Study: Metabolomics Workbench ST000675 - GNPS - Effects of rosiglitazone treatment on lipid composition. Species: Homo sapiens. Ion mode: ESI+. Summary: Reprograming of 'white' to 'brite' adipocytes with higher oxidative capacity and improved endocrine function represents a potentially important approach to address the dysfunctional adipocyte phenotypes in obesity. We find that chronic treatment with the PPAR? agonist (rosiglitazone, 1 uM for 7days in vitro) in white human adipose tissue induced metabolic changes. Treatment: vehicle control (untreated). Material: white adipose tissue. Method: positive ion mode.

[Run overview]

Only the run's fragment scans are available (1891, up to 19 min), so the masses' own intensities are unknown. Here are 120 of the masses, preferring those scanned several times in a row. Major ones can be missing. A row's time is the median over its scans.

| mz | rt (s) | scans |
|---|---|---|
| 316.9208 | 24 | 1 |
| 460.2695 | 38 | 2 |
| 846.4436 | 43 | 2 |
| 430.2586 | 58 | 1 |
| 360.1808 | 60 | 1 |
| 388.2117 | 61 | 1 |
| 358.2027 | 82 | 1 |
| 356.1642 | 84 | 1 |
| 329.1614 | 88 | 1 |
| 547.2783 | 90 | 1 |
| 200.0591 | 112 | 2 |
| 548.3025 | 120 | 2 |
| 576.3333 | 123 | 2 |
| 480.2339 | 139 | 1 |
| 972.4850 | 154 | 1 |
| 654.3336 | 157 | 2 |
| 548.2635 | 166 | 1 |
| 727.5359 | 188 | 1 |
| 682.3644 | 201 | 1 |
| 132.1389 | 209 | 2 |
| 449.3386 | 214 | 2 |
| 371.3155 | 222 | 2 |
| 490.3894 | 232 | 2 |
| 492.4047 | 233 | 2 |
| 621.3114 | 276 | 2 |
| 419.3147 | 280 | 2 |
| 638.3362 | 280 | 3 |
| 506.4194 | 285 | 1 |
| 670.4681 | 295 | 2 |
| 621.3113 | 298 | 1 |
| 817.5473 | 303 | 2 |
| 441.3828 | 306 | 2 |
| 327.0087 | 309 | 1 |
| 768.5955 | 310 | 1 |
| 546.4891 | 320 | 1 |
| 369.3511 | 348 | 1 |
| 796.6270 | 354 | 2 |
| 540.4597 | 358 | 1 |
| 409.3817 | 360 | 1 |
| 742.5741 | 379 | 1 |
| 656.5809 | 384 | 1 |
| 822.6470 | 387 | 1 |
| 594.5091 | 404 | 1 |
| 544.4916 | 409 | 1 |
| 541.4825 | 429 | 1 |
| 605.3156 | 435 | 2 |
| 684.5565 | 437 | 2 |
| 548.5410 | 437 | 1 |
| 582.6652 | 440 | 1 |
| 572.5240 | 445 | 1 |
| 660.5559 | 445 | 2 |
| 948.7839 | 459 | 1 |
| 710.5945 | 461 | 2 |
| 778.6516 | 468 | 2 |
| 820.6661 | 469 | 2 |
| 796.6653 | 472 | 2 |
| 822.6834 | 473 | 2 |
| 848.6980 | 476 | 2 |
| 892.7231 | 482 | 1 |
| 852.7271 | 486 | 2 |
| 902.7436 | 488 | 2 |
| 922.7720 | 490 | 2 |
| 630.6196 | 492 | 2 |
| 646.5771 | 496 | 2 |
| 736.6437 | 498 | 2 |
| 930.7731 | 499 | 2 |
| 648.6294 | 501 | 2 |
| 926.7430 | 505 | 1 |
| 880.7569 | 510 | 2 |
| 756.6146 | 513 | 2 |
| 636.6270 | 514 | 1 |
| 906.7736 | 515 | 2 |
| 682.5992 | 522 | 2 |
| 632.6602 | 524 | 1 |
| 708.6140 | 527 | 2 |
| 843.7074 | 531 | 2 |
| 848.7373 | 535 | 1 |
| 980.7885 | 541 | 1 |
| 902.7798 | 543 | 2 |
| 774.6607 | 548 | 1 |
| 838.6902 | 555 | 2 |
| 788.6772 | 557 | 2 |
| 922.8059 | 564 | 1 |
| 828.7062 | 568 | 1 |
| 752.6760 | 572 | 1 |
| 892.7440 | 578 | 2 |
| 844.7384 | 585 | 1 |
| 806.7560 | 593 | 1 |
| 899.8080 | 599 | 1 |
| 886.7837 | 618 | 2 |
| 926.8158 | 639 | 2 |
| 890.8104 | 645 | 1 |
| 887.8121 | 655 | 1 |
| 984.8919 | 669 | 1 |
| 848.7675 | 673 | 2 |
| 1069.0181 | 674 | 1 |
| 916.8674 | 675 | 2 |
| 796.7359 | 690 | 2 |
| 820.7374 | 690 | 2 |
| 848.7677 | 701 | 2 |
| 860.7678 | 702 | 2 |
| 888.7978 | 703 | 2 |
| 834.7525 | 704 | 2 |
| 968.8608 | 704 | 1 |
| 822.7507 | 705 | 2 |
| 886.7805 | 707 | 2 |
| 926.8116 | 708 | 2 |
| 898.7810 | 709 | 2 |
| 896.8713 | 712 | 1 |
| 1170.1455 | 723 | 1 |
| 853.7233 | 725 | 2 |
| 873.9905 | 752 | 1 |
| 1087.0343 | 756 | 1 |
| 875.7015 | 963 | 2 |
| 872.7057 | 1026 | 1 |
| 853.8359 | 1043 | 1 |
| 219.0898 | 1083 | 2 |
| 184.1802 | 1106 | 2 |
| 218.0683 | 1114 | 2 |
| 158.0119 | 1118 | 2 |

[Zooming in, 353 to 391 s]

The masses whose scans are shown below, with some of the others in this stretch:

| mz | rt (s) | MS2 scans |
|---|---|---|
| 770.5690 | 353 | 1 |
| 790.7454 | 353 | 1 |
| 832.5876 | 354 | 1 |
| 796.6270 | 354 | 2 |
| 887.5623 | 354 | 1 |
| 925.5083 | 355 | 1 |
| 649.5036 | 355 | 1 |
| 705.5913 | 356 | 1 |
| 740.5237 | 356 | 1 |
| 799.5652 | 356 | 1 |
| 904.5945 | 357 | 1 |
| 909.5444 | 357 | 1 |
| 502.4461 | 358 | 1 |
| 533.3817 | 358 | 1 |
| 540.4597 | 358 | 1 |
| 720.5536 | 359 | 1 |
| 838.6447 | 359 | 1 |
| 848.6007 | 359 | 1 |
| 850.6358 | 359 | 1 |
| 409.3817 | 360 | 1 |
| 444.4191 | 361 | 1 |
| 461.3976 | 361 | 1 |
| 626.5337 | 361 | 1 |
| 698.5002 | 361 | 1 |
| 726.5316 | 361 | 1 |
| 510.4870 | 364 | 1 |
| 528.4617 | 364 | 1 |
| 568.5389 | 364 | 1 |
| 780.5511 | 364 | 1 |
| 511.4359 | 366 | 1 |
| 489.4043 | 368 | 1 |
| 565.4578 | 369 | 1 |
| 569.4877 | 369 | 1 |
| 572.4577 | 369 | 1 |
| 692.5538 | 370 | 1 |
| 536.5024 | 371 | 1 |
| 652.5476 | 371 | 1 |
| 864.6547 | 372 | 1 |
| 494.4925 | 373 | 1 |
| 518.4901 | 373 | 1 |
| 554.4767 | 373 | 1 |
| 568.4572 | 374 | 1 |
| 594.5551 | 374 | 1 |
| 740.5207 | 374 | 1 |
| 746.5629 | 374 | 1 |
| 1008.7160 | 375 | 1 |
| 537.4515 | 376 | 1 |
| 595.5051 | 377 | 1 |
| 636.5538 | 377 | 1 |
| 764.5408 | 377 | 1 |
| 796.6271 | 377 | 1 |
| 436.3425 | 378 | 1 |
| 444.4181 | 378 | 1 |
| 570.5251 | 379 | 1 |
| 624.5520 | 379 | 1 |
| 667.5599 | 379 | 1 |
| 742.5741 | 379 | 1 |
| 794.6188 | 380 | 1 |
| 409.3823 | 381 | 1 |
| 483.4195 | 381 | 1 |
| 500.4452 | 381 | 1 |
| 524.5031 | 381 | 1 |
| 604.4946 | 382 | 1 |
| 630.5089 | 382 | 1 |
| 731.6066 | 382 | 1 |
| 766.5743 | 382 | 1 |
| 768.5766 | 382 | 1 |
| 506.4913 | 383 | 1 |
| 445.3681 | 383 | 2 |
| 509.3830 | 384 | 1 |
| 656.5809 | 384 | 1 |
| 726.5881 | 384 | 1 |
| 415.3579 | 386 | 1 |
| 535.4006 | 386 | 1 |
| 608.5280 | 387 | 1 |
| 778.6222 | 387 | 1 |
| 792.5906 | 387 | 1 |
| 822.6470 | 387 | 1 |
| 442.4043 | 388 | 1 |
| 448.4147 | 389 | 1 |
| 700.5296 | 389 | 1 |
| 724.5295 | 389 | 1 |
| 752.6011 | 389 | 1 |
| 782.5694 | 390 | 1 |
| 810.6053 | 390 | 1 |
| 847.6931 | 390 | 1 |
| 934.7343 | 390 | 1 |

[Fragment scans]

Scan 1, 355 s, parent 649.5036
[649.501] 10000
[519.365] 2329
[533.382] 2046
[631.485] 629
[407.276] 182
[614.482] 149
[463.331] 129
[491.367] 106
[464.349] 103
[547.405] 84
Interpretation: Best ion formula, uncertain: C37H70NaO7+.
Peak formulas, by exact mass: 407.276 = C22H40NaO5+ | 491.367 = C28H52NaO5+ | 519.365 = C29H52NaO6+ | 533.382 = C30H54NaO6+ | 631.485 = C37H68NaO6+ (loss of H2O) | 649.501 = C37H70NaO7+ (precursor)

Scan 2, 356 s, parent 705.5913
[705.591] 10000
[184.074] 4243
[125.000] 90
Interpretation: The ion is C39H82N2O6P+. Estimated probability 1.00. Class: Sphingolipids.
Peak formulas, by exact mass: 184.074 = C5H15NO4P+ | 705.591 = C39H82N2O6P+ (precursor)

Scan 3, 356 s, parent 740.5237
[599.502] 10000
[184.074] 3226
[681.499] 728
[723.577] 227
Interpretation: The ion is C41H75NO8P+. Estimated probability 0.99. Class: Glycerophospholipids.
Peak formulas, by exact mass: 184.074 = C5H15NO4P+ | 599.502 = C39H67O4+

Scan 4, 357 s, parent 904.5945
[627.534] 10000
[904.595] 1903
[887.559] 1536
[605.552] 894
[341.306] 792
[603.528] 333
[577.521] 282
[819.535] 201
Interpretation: Lipid: PI 38:4 (C47H83O13P, [M+NH4]+).
Peak formulas, by exact mass: 341.306 = C21H41O3+ | 605.552 = C39H73O4+ | 627.534 = C41H71O4+ | 887.559 = C47H84O13P+ (loss of NH3) | 904.595 = C47H87NO13P+ (precursor)

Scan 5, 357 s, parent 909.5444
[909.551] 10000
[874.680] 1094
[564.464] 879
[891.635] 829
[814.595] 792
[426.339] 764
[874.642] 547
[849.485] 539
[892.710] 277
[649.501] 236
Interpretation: Comes out with scan 4, and the two masses fit one molecule, C47H83O13P, as [M+NH4]+ there and [M+Na]+ here. So this ion is probably C47H83NaO13P+.
Peak formulas, by exact mass: 849.485 = C44H75NaO12P+ (loss of C3H8O) | 909.551 = C47H83NaO13P+ (precursor)

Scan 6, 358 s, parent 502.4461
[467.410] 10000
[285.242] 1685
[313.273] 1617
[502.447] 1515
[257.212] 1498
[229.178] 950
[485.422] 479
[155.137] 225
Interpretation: Ion C29H60NO5+, likely [M+NH4]+ of C29H56O5; structure open. Estimated probability 0.99. Class: Glycerolipids.
Peak formulas, by exact mass: 257.212 = C15H29O3+ | 285.242 = C17H33O3+ | 313.273 = C19H37O3+ | 467.410 = C29H55O4+ (loss of H2O + NH3) | 485.422 = C29H57O5+ (loss of NH3) | 502.447 = C29H60NO5+ (precursor)

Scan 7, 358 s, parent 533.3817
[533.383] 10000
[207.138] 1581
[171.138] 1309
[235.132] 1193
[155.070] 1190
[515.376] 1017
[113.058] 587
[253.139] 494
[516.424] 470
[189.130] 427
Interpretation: Best ion formula, uncertain: C32H53O6+. Estimated probability 0.68.
Peak formulas, by exact mass: 113.058 = C6H9O2+ | 155.070 = C8H11O3+ | 171.138 = C10H19O2+ | 207.138 = C13H19O2+ | 235.132 = C14H19O3+ | 515.376 = C32H51O5+ (loss of H2O) | 533.383 = C32H53O6+ (precursor)

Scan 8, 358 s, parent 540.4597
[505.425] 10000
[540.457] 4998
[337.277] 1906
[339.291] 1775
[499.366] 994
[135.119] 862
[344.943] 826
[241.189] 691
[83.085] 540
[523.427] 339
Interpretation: Best ion formula, uncertain: C32H62NO5+. Estimated probability 0.67.
Peak formulas, by exact mass: 83.085 = C6H11+ | 337.277 = C21H37O3+ | 339.291 = C21H39O3+ | 505.425 = C32H57O4+ (loss of H2O + NH3) | 540.457 = C32H62NO5+ (precursor)

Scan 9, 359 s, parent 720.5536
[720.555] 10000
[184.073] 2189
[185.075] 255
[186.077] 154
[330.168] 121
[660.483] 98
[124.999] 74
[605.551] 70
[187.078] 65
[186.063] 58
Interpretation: PC 31:0, C39H78NO8P, [M+H]+; phosphatidylcholine by its class-specific fragments.
Peak formulas, by exact mass: 184.073 = C5H15NO4P+ | 720.555 = C39H79NO8P+ (precursor)

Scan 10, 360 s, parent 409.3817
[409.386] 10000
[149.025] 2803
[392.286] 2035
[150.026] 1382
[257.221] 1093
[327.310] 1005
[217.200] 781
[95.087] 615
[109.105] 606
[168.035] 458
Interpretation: Best ion formula, uncertain: C30H49+. This spectrum alone may not be enough to confirm it.

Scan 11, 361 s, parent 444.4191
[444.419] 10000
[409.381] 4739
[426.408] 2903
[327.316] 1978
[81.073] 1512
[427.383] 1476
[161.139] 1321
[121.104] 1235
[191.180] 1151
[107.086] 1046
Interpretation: Ion C30H54NO+, likely [M+H]+ of C30H53NO; structure open.

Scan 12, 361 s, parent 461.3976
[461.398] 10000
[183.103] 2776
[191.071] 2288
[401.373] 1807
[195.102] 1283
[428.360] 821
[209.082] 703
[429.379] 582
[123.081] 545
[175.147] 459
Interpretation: Formula: undetermined. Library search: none.

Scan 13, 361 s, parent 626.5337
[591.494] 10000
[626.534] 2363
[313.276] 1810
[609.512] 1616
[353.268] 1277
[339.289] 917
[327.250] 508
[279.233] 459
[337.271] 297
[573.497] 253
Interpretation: Best ion formula, uncertain: C37H72NO6+.
Peak formulas, by exact mass: 279.233 = C18H31O2+ | 313.276 = C19H37O3+ | 327.250 = C19H35O4+ | 339.289 = C21H39O3+ | 353.268 = C21H37O4+ | 591.494 = C37H67O5+ (loss of H2O + NH3) | 609.512 = C37H69O6+ (loss of NH3) | 626.534 = C37H72NO6+ (precursor)

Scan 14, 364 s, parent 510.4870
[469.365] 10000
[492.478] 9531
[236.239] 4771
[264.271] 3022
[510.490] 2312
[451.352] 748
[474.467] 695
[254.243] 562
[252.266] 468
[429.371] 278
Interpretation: The ion is C32H64NO3+. Estimated probability 0.97. Class: Sphingolipids.
Peak formulas, by exact mass: 236.239 = C16H30N+ | 264.271 = C18H34N+ | 474.467 = C32H60NO+ (loss of 2 H2O) | 492.478 = C32H62NO2+ (loss of H2O) | 510.490 = C32H64NO3+ (precursor)

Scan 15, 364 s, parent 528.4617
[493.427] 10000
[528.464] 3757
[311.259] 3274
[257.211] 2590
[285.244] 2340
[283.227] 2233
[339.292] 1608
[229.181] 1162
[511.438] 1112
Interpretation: diacylglycerol; DG 28:1; C31H58O5; [M+NH4]+.
Peak formulas, by exact mass: 229.181 = C13H25O3+ | 257.211 = C15H29O3+ | 283.227 = C17H31O3+ | 285.244 = C17H33O3+ | 311.259 = C19H35O3+ | 339.292 = C21H39O3+ | 493.427 = C31H57O4+ (loss of H2O + NH3) | 511.438 = C31H59O5+ (loss of NH3) | 528.464 = C31H62NO5+ (precursor)

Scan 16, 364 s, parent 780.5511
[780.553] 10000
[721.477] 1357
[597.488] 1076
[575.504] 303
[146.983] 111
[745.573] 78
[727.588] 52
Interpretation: Ion C42H80NNaO8P+, likely [M+Na]+ of C42H80NO8P; structure open. Estimated probability 0.79. Class: Glycerophospholipids.
Peak formulas, by exact mass: 721.477 = C39H71NaO8P+ (loss of C3H9N) | 780.553 = C42H80NNaO8P+ (precursor)

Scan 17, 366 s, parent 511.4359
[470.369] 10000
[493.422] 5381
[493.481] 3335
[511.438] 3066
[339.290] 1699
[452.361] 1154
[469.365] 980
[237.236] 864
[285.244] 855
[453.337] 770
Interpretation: Comes out with scan 15, and together they fit one molecule, C31H58O5, as [M+NH4]+ there and [M+H]+ here. So this ion is probably C31H59O5+.

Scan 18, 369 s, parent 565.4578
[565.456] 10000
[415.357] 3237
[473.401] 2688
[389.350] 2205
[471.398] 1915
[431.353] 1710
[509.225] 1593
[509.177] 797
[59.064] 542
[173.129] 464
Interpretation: Formula candidates: C33H61N2O5+ 0.11. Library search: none.

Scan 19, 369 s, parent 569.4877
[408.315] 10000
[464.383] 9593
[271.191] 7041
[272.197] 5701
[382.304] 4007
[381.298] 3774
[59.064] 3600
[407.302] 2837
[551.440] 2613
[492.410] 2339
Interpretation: Best ion formula, uncertain: C33H65N2O5+. This ion alone may not settle the call. Estimated probability 0.82.
Peak formulas, by exact mass: 271.191 = C15H27O4+ | 381.298 = C23H41O4+ | 492.410 = C30H54NO4+

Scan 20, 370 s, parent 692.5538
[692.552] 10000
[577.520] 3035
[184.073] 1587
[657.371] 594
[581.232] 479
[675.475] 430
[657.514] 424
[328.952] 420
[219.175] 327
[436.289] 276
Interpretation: Level 3: PC O-30:0 | C38H78NO7P | [M+H]+. Sum composition; the individual chains are not resolved.
Peak formulas, by exact mass: 184.073 = C5H15NO4P+ | 219.175 = C15H23O+ | 577.520 = C37H69O4+ | 692.552 = C38H79NO7P+ (precursor)

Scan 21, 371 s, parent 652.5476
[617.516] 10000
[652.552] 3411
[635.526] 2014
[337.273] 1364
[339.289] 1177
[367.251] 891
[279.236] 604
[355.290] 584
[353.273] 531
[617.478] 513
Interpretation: Ion C39H74NO6+, likely [M+NH4]+ of C39H70O6; structure open. Estimated probability 0.96. Class: Glycerolipids.
Peak formulas, by exact mass: 337.273 = C21H37O3+ | 339.289 = C21H39O3+ | 367.251 = C21H35O5+ | 617.516 = C39H69O5+ (loss of H2O + NH3) | 635.526 = C39H71O6+ (loss of NH3) | 652.552 = C39H74NO6+ (precursor)

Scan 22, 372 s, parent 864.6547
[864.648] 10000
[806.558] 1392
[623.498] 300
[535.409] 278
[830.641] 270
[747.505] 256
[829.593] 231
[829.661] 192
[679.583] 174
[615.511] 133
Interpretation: Best ion formula, uncertain: C50H91NO8P+. A better scan would help confirm this.

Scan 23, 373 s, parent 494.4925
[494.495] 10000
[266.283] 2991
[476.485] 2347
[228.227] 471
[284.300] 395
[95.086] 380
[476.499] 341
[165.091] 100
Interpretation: The ion is C32H64NO2+. Estimated probability 1.00.
Peak formulas, by exact mass: 95.086 = C7H11+ | 266.283 = C18H36N+ | 476.485 = C32H62NO+ (loss of H2O) | 494.495 = C32H64NO2+ (precursor)

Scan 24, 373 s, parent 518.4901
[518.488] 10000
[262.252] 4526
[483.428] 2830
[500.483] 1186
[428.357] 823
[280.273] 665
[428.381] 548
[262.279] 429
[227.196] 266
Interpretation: The ion is C34H64NO2+. A better scan would help confirm this. Estimated probability 0.91.
Peak formulas, by exact mass: 262.252 = C18H32N+ | 500.483 = C34H62NO+ (loss of H2O) | 518.488 = C34H64NO2+ (precursor)

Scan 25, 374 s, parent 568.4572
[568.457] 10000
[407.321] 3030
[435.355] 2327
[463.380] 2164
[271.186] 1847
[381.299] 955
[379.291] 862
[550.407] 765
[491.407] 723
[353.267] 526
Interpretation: The ion is C33H62NO6+. Estimated probability 0.93. Class: Glycerolipids.
Peak formulas, by exact mass: 353.267 = C21H37O4+ | 381.299 = C23H41O4+ | 407.321 = C25H43O4+ | 463.380 = C29H51O4+ | 491.407 = C31H55O4+ (loss of C2H7NO2) | 568.457 = C33H62NO6+ (precursor)

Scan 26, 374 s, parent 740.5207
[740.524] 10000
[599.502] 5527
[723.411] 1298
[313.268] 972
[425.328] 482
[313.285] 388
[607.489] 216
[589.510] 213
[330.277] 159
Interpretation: Level 3: PE 36:4 | C41H74NO8P | [M+H]+.
Peak formulas, by exact mass: 425.328 = C25H45O5+ | 599.502 = C39H67O4+ | 740.524 = C41H75NO8P+ (precursor)

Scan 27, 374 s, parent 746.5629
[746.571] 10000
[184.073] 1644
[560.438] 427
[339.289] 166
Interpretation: Ion C41H81NO8P+, likely [M+H]+ of C41H80NO8P; structure open. Estimated probability 0.81.
Peak formulas, by exact mass: 184.073 = C5H15NO4P+ | 339.289 = C21H39O3+ | 746.571 = C41H81NO8P+ (precursor)

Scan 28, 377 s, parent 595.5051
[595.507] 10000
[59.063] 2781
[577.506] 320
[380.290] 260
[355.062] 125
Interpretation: Best ion formula, uncertain: C35H67N2O5+. This ion alone may not settle the call.

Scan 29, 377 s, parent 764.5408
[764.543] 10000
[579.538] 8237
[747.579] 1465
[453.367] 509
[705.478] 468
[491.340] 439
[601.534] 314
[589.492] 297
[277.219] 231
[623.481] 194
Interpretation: PS 34:0, C40H78NO10P, [M+H]+; phosphatidylserine by its class-specific fragments. Only the total of carbons and double bonds is known.
Peak formulas, by exact mass: 453.367 = C24H54O5P+ | 579.538 = C37H71O4+ | 705.478 = C37H70O10P+ (loss of C3H9N) | 764.543 = C40H79NO10P+ (precursor)

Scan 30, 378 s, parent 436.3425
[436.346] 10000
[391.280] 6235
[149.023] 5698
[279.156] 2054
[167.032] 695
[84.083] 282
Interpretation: The ion is C26H46NO4+. A better scan would help confirm this.

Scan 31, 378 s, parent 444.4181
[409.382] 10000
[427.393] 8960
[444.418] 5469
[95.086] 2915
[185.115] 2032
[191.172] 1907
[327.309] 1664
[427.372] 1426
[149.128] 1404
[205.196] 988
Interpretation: Best ion formula, uncertain: C30H54NO+. Estimated probability 0.74.
Peak formulas, by exact mass: 95.086 = C7H11+ | 205.196 = C15H25+ | 409.382 = C30H49+ (loss of H2O + NH3) | 427.393 = C30H51O+ (loss of NH3) | 444.418 = C30H54NO+ (precursor)

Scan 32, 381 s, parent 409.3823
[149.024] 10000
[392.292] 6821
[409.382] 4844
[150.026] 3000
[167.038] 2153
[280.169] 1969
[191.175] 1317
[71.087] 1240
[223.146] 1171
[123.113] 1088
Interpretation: Best ion formula, uncertain: C30H49+. May be an in-source fragment.

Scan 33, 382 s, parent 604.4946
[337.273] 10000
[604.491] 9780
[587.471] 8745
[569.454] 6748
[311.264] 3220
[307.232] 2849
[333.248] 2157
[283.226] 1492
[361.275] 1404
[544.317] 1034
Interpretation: The ion is C37H66NO5+. Estimated probability 1.00. Class: Glycerolipids.
Peak formulas, by exact mass: 283.226 = C17H31O3+ | 337.273 = C21H37O3+ | 361.275 = C23H37O3+ | 569.454 = C37H61O4+ (loss of H2O + NH3) | 587.471 = C37H63O5+ (loss of NH3) | 604.491 = C37H66NO5+ (precursor)

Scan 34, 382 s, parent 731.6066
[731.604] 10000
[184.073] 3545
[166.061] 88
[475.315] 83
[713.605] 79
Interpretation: [M+H]+ of SM 36:1;O2, C41H83N2O6P (rule-based lipid annotation). Only the total of carbons and double bonds is known.
Peak formulas, by exact mass: 184.073 = C5H15NO4P+ | 731.604 = C41H84N2O6P+ (precursor)

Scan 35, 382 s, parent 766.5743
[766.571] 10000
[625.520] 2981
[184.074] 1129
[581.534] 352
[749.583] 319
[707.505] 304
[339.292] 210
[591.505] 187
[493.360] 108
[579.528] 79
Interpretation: The ion is C44H81NO7P+. Estimated probability 0.99. Class: Glycerophospholipids.
Peak formulas, by exact mass: 184.074 = C5H15NO4P+ | 339.292 = C21H39O3+ | 581.534 = C40H69O2+ | 707.505 = C41H72O7P+ (loss of C3H9N) | 766.571 = C44H81NO7P+ (precursor)

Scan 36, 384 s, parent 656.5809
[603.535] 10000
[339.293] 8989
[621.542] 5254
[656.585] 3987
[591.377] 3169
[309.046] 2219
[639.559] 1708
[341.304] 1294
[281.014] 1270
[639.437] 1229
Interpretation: Best ion formula, uncertain: C39H78NO6+. Estimated probability 0.53.
Peak formulas, by exact mass: 341.304 = C21H41O3+ | 603.535 = C39H71O4+ (loss of 2 H2O + NH3) | 621.542 = C39H73O5+ (loss of H2O + NH3) | 639.559 = C39H75O6+ (loss of NH3) | 656.585 = C39H78NO6+ (precursor)

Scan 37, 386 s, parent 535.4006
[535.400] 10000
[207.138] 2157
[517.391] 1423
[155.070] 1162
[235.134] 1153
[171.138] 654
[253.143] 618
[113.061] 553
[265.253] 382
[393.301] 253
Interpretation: Best ion formula, uncertain: C32H55O6+. Estimated probability 0.90.
Peak formulas, by exact mass: 113.061 = C6H9O2+ | 155.070 = C8H11O3+ | 171.138 = C10H19O2+ | 207.138 = C13H19O2+ | 235.134 = C14H19O3+ | 253.143 = C14H21O4+ | 265.253 = C18H33O+ | 393.301 = C24H41O4+ | 517.391 = C32H53O5+ (loss of H2O) | 535.400 = C32H55O6+ (precursor)

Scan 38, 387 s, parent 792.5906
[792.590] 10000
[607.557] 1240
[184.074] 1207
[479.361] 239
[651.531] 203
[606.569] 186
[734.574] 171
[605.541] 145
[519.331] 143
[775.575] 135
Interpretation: ether phosphatidylcholine; PC O-38:6; C46H82NO7P; [M+H]+.

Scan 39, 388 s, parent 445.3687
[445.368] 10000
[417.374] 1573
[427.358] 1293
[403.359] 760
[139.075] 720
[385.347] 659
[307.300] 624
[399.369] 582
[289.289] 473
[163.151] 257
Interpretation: The ion is C29H49O3+. Estimated probability 0.96.
Peak formulas, by exact mass: 139.075 = C8H11O2+ | 289.289 = C21H37+ | 307.300 = C21H39O+ | 385.347 = C27H45O+ (loss of C2H4O2) | 403.359 = C27H47O2+ (loss of C2H2O) | 417.374 = C28H49O2+ (loss of CO) | 427.358 = C29H47O2+ (loss of H2O) | 445.368 = C29H49O3+ (precursor)

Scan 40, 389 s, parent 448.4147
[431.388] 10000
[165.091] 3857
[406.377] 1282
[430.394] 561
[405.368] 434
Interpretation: Level 4: C29H53NO2 | [M+H]+.
Peak formulas, by exact mass: 165.091 = C10H13O2+ | 431.388 = C29H51O2+ (loss of NH3)

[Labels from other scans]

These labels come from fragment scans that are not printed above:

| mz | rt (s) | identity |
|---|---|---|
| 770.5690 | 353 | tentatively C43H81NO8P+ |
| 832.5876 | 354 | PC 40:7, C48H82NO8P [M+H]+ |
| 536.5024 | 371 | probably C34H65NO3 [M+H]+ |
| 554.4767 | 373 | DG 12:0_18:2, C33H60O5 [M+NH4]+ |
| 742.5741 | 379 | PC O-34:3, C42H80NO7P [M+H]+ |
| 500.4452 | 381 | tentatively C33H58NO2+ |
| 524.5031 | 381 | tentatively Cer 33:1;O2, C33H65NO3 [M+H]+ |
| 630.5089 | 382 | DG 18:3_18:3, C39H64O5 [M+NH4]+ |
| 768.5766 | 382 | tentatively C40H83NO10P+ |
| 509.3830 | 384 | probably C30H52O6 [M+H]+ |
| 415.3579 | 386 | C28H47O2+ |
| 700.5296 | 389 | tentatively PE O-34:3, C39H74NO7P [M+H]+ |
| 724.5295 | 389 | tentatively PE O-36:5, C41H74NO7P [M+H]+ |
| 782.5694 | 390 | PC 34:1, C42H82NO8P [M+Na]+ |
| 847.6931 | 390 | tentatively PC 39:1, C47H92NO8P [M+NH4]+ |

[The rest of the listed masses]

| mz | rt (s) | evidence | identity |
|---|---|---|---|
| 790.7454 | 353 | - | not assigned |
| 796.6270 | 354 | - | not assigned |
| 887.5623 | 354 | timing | probably [M+H]+ of the molecule that gives 904.5945 (PI 38:4) |
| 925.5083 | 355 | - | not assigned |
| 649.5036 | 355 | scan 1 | tentatively C37H70NaO7+ |
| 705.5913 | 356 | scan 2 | C39H82N2O6P+ |
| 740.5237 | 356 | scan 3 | C41H75NO8P+ |
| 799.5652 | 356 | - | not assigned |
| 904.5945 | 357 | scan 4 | PI 38:4, C47H83O13P [M+NH4]+ |
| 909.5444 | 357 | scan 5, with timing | probably [M+Na]+ of the molecule that gives 904.5945 (PI 38:4) |
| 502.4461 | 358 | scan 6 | probably C29H56O5 [M+NH4]+ |
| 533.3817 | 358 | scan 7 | tentatively C32H53O6+ |
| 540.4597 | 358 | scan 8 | tentatively C32H62NO5+ |
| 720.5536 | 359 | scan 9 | PC 31:0, C39H78NO8P [M+H]+ |
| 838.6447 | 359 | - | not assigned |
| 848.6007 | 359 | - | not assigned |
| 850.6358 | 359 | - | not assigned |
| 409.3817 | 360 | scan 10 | tentatively C30H49+ |
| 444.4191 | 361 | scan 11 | probably C30H53NO [M+H]+ |
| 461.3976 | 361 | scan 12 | not assigned |
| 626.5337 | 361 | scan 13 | tentatively C37H72NO6+ |
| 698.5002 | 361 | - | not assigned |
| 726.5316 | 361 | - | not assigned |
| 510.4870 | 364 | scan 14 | C32H64NO3+ |
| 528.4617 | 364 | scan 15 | DG 28:1, C31H58O5 [M+NH4]+ |
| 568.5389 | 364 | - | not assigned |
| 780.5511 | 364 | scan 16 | probably C42H80NO8P [M+Na]+ |
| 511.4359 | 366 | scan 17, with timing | probably [M+H]+ of the molecule that gives 528.4617 (DG 28:1) |
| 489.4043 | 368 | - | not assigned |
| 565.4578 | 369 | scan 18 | not assigned |
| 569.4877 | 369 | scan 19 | tentatively C33H65N2O5+ |
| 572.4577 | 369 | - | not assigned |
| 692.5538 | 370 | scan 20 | PC O-30:0, C38H78NO7P [M+H]+ |
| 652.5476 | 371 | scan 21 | probably C39H70O6 [M+NH4]+ |
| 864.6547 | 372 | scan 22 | tentatively C50H91NO8P+ |
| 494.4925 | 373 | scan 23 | C32H64NO2+ |
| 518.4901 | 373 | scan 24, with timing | probably [M+H-H2O]+ of the molecule that gives 536.5024 (C34H65NO3) |
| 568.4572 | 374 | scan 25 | C33H62NO6+ |
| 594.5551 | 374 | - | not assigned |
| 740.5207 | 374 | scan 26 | PE 36:4, C41H74NO8P [M+H]+ |
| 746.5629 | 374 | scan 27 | probably C41H80NO8P [M+H]+ |
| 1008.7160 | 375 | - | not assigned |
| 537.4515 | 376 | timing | probably [M+H]+ of the molecule that gives 554.4767 (DG 12:0_18:2) |
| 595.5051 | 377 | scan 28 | tentatively C35H67N2O5+ |
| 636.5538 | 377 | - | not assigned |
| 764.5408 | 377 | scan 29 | PS 34:0, C40H78NO10P [M+H]+ |
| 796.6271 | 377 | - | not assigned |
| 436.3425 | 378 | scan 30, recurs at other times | probably C26H46NO4+ (perhaps background, or a peak's tail) |
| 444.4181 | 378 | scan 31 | tentatively C30H54NO+ |
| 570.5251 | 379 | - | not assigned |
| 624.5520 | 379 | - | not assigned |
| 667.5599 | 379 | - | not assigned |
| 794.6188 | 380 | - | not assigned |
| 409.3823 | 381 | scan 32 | tentatively C30H49+ |
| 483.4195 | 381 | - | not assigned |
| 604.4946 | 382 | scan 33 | C37H66NO5+ |
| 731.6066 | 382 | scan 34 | SM 36:1;O2, C41H83N2O6P [M+H]+ |
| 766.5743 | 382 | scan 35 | C44H81NO7P+ |
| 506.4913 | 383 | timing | probably [M+H-H2O]+ of the molecule that gives 524.5031 (tentatively Cer 33:1;O2) |
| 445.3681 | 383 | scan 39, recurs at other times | C29H49O3+ (perhaps background, or a peak's tail) |
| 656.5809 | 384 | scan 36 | tentatively C39H78NO6+ |
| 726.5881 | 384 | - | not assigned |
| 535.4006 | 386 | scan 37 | tentatively C32H55O6+ |
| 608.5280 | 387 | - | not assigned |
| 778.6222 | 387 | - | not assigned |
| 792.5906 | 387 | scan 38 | PC O-38:6, C46H82NO7P [M+H]+ |
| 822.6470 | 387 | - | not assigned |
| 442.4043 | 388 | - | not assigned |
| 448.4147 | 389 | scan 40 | probably C29H53NO2 [M+H]+ |
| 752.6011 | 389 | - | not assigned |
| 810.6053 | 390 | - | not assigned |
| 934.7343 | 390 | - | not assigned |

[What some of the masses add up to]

- At 357 s, 3 masses probably come from one molecule, PI 38:4 (C47H83O13P): 904.5945 [M+NH4]+, 887.5623 [M+H]+ and 909.5444 [M+Na]+.
- At 364 s, 2 masses probably come from one molecule, DG 28:1 (C31H58O5): 528.4617 [M+NH4]+ and 511.4359 [M+H]+.
- At 371 s, 2 masses probably come from one molecule, C34H65NO3: 536.5024 [M+H]+ and 518.4901 [M+H-H2O]+.
- At 373 s, 2 masses probably come from one molecule, DG 12:0_18:2 (C33H60O5): 554.4767 [M+NH4]+ and 537.4515 [M+H]+.
- At 381 s, 2 masses probably come from one molecule, tentatively Cer 33:1;O2 (C33H65NO3): 524.5031 [M+H]+ and 506.4913 [M+H-H2O]+.